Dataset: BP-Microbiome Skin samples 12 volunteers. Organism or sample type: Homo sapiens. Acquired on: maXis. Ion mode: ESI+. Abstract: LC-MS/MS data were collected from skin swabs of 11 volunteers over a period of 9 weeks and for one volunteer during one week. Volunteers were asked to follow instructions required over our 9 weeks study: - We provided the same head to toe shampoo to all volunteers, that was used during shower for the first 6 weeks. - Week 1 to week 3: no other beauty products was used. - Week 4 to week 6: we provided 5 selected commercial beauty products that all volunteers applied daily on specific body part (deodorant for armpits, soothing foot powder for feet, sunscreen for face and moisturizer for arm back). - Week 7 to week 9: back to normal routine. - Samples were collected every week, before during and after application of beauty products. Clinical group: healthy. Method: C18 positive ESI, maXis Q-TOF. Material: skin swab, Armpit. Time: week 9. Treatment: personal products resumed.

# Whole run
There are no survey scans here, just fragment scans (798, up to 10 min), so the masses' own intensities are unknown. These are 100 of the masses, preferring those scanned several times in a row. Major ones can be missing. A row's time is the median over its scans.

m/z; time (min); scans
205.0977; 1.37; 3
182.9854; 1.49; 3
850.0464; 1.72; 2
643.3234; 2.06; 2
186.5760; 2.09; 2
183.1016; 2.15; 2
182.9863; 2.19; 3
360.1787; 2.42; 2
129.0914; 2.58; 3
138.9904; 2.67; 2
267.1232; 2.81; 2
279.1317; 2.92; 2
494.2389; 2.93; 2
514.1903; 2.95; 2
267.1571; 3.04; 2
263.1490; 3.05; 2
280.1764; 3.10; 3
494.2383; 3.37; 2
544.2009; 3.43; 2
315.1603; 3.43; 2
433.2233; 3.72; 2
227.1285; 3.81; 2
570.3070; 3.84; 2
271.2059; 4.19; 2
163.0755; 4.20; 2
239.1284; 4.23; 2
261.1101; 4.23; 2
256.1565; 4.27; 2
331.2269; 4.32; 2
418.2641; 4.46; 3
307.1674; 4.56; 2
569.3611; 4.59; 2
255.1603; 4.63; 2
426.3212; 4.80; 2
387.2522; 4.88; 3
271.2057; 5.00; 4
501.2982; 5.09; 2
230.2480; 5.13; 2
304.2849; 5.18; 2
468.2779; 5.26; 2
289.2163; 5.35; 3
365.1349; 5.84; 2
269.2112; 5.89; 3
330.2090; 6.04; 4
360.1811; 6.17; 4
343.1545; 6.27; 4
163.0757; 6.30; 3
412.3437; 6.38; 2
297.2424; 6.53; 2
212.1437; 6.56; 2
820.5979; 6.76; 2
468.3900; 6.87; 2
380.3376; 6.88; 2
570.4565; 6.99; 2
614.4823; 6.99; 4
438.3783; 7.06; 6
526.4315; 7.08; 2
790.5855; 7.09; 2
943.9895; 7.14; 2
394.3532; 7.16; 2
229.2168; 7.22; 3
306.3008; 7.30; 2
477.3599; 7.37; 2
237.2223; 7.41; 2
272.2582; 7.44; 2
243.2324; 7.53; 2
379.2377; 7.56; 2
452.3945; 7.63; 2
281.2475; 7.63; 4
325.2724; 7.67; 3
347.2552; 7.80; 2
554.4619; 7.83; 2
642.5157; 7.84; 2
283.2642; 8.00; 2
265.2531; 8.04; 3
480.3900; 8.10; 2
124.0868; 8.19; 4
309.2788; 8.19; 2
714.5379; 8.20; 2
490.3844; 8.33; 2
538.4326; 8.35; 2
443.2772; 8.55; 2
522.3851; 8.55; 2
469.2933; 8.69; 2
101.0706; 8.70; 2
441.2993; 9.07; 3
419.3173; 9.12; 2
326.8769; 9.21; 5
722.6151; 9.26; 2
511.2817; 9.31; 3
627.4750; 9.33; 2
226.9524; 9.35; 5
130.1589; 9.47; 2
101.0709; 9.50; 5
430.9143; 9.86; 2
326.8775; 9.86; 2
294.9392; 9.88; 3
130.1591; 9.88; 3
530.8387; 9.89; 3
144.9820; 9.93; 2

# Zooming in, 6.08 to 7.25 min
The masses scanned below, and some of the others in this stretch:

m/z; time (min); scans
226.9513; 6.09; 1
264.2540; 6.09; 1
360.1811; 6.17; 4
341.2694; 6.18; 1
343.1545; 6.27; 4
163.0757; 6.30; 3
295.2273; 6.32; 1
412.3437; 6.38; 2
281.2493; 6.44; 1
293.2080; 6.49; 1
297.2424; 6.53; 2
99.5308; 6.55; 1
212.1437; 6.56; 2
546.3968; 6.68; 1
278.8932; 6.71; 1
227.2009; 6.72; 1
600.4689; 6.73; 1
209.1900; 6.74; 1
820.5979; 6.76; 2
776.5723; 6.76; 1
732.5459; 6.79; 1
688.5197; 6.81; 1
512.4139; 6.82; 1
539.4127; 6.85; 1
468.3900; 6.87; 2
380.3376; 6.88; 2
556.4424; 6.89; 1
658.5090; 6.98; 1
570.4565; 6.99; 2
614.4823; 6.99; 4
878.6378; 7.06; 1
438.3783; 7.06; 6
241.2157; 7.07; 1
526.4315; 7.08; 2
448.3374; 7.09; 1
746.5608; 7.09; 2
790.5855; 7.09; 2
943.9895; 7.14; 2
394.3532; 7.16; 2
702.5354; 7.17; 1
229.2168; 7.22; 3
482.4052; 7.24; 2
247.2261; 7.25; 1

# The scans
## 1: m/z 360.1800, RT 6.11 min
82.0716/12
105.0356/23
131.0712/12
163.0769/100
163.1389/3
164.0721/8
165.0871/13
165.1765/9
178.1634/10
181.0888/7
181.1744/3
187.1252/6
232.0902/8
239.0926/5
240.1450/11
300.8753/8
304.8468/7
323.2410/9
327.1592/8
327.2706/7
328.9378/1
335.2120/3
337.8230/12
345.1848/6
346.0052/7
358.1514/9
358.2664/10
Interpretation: Ion formula C20H26NO5+; adduct and structure open. This scan alone may not settle the call.

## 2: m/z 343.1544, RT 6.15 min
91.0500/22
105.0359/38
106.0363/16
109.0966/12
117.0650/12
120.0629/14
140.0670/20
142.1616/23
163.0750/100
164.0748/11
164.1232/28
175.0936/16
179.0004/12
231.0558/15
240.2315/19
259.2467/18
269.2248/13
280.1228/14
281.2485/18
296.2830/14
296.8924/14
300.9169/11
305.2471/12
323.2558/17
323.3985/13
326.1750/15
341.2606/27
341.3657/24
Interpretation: Ion formula probably C20H23O5+. Much of the strong signal is not assigned to this ion.

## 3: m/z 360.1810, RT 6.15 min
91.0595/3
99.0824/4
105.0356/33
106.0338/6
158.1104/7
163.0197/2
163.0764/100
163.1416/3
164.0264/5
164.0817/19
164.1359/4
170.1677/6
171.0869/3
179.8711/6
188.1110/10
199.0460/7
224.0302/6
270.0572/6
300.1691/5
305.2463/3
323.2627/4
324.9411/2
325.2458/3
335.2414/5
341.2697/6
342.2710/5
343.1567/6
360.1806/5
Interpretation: Ion formula C20H26NO5+; adduct and structure open. This scan alone may not settle the call. (p = 0.91).
Peak assignments:
- 163.0764 = C10H11O2+ (C10H15NO3 lost)
- 343.1567 = C20H23O5+ (NH3 lost)
- 360.1806 = precursor

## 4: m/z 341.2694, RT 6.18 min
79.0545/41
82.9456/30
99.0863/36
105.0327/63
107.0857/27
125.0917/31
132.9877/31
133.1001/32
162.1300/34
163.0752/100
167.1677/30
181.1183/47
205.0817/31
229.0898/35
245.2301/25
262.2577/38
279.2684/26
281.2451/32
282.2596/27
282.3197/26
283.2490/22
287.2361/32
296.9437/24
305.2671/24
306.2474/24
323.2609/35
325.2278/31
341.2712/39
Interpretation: Ion formula probably C20H37O4+. Much of the strong signal is not assigned to this ion.

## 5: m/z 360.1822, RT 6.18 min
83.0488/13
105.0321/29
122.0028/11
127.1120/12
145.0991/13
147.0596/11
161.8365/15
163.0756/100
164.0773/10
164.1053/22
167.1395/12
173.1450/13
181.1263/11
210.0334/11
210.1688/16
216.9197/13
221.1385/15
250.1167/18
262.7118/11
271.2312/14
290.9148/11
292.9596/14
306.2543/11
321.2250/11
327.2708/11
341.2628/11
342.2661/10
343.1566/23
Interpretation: Ion formula probably C20H26NO5+. This scan alone may not settle the call. Much of the strong signal is not assigned to this ion.

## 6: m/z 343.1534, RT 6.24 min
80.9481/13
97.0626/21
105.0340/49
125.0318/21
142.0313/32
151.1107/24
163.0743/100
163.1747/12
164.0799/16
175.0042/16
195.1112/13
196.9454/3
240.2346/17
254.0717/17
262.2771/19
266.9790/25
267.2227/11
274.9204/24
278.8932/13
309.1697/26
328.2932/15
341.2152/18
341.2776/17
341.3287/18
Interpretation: Tentatively Di(propylene glycol) dibenzoate, CC(COCC(C)OC(=O)c1ccccc1)OC(=O)c1ccccc1 (C20H22O5, [M+H]+). Much of the strong signal is not assigned to this ion.

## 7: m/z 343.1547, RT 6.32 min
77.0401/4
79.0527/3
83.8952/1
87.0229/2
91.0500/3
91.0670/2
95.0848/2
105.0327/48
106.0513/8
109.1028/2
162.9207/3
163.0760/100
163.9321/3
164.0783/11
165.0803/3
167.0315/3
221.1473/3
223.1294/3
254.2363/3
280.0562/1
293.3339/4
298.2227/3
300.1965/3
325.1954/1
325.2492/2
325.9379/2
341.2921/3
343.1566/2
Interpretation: Tentatively Di(propylene glycol) dibenzoate, CC(COCC(C)OC(=O)c1ccccc1)OC(=O)c1ccccc1 (C20H22O5, [M+H]+). This scan alone may not settle the call. (p = 0.56).
Peak assignments:
- 105.0327 = C7H5O+
- 163.0760 = C10H11O2+ (C10H12O3 lost)
- 343.1566 = precursor
Ranked candidates for C20H22O5 [M+H]+:
- Di(propylene glycol) dibenzoate, CC(COCC(C)OC(=O)c1ccccc1)OC(=O)c1ccccc1: 56%
- 2-(2-benzoyloxypropoxy)propyl benzoate, CC(COC(=O)c1ccccc1)OCC(C)OC(=O)c1ccccc1: 6%
- 3-(3-benzoyloxypropoxy)propyl benzoate, O=C(OCCCOCCCOC(=O)c1ccccc1)c1ccccc1: 5%
- not listed: 33%

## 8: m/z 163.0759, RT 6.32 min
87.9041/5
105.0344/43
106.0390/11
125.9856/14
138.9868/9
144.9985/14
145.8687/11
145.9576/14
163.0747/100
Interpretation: Ion formula probably C10H11O2+.

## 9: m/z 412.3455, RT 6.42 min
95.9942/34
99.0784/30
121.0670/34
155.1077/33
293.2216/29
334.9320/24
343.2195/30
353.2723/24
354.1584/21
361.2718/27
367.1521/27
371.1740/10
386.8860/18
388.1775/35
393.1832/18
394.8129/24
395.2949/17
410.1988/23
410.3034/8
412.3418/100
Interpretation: Mass differences fit C3H9N to 353.2723. Fragments with one fitting formula: 155.1077 C9H15O2+.

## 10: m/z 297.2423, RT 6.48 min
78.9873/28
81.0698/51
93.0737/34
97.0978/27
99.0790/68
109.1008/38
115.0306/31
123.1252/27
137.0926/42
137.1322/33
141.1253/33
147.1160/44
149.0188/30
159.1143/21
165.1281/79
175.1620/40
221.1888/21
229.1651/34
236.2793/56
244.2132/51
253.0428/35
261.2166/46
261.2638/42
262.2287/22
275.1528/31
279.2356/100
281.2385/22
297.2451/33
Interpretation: Ion formula C18H33O3+; adduct and structure open. Much of the strong signal is not assigned to this ion.

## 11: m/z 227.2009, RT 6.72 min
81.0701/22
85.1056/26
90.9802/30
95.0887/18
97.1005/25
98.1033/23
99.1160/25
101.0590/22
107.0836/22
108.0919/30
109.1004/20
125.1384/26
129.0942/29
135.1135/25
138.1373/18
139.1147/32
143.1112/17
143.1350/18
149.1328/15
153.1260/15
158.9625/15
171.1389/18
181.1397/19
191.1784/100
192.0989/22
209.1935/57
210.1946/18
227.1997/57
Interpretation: Ion formula C14H27O2+; adduct and structure open.

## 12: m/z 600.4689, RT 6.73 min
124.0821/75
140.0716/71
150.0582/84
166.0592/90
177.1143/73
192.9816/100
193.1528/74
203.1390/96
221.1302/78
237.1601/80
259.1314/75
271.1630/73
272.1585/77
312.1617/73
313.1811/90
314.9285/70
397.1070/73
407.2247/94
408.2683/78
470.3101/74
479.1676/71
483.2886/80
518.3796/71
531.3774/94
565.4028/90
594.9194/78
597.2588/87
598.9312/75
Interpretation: Ion formula probably C30H66NO10+. This scan alone may not settle the call. Much of the strong signal is not assigned to this ion.

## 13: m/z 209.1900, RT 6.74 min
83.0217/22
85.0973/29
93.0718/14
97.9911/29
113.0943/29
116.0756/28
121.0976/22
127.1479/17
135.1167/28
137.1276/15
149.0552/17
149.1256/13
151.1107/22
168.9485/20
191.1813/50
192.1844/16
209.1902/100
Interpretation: Ion formula probably C14H25O+. Much of the strong signal is not assigned to this ion.

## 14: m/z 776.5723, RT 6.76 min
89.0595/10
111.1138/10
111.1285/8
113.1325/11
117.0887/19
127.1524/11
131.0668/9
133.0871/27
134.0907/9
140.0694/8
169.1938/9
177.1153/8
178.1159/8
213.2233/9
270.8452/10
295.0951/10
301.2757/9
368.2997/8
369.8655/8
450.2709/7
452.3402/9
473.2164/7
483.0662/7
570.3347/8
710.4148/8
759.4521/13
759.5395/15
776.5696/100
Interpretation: Ion formula probably C38H82NO14+. This scan alone may not settle the call.

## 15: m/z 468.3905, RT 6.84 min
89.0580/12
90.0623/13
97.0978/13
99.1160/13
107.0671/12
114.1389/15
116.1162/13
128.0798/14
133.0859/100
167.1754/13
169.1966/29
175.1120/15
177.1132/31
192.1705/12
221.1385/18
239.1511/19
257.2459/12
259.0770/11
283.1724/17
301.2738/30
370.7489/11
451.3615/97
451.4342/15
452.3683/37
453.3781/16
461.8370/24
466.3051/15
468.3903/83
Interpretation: Ion formula probably C24H54NO7+.

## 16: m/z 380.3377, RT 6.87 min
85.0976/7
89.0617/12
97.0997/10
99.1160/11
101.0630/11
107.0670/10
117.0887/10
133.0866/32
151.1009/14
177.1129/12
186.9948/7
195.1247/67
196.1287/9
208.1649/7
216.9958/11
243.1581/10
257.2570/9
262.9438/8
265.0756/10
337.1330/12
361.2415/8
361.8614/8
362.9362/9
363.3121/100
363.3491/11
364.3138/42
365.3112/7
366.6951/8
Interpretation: Tentatively 3,6,9,12-Tetraoxatetracosan-1-ol, CCCCCCCCCCCCOCCOCCOCCOCCO or a related isomer (C20H42O5, [M+NH4]+).

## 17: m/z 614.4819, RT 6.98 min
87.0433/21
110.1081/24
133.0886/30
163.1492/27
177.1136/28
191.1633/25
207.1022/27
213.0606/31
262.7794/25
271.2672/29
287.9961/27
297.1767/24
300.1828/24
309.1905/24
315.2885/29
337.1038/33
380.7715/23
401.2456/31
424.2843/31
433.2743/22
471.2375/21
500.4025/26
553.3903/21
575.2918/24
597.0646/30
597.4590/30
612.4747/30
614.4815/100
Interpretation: Ion formula probably C31H68NO10+. This scan alone may not settle the call.

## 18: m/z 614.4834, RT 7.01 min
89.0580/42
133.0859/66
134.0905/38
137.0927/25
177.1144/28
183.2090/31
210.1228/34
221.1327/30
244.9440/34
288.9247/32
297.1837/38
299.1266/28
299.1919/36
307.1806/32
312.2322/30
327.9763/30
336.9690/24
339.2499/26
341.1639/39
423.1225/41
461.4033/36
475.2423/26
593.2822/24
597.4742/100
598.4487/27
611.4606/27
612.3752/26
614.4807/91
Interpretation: Ion formula C31H68NO10+; adduct and structure open. This scan alone may not settle the call. Much of the strong signal is not assigned to this ion.

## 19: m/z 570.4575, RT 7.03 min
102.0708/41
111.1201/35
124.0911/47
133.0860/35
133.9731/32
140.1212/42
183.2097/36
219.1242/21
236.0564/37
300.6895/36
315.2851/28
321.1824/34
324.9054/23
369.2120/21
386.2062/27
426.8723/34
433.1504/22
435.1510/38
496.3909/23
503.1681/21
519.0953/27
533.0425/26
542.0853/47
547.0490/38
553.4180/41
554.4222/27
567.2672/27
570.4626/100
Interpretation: Ion formula probably C29H64NO9+. This scan alone may not settle the call. Much of the strong signal is not assigned to this ion.

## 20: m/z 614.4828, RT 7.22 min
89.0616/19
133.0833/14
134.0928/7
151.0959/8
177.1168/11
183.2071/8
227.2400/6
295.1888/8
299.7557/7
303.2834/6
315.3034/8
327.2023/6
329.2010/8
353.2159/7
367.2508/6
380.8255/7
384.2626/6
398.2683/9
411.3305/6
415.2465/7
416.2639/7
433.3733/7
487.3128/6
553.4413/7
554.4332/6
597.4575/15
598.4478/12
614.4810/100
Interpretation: Ion formula C31H68NO10+; adduct and structure open. This scan alone may not settle the call.

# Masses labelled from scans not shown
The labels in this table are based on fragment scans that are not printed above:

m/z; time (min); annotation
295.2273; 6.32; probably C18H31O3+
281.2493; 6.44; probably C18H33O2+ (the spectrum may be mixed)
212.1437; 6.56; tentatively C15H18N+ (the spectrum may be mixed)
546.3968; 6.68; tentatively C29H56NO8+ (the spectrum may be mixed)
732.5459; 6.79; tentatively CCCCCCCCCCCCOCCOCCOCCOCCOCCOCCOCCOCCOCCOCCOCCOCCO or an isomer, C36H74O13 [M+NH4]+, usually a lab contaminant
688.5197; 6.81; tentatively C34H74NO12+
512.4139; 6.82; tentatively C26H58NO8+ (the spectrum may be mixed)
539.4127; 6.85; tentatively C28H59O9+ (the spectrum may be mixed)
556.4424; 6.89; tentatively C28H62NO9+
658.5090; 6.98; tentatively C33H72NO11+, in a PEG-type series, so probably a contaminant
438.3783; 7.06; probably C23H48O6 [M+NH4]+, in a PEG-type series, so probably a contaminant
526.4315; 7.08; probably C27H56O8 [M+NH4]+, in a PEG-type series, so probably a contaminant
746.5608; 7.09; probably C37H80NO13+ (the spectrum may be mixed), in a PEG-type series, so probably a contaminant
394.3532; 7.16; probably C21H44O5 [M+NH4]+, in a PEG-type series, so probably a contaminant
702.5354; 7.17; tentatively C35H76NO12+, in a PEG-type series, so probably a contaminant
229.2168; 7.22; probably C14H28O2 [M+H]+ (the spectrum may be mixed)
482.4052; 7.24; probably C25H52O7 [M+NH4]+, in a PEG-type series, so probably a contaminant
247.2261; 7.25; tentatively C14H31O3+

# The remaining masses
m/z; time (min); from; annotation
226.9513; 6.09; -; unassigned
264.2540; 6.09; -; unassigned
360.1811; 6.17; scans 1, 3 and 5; probably C20H26NO5+
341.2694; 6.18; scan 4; tentatively C20H37O4+ (the spectrum may be mixed)
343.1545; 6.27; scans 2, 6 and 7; tentatively Di(propylene glycol) dibenzoate, C20H22O5 [M+H]+ (the spectrum may be mixed), usually a lab contaminant
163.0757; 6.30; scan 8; tentatively C10H11O2+
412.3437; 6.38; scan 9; unassigned
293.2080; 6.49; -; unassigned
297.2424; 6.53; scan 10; probably C18H33O3+ (the spectrum may be mixed)
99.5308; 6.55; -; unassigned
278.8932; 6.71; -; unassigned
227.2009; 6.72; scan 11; probably C14H27O2+
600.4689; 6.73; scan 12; tentatively C30H66NO10+ (the spectrum may be mixed)
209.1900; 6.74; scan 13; tentatively C14H25O+ (the spectrum may be mixed)
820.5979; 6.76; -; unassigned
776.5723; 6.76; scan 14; tentatively C38H82NO14+
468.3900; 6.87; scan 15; tentatively C24H54NO7+
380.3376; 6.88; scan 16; tentatively 3,6,9,12-Tetraoxatetracosan-1-ol or an isomer, C20H42O5 [M+NH4]+, usually a lab contaminant
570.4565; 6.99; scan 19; tentatively C29H64NO9+ (the spectrum may be mixed), in a PEG-type series, so probably a contaminant
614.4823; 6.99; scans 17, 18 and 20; tentatively C31H68NO10+, in a PEG-type series, so probably a contaminant
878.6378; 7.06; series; likely a PEG-type polymer or detergent, one of a series 44.026 Da apart in neutral mass
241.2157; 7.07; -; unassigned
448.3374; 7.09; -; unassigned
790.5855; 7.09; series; likely a PEG-type polymer or detergent, one of a series 44.026 Da apart in neutral mass
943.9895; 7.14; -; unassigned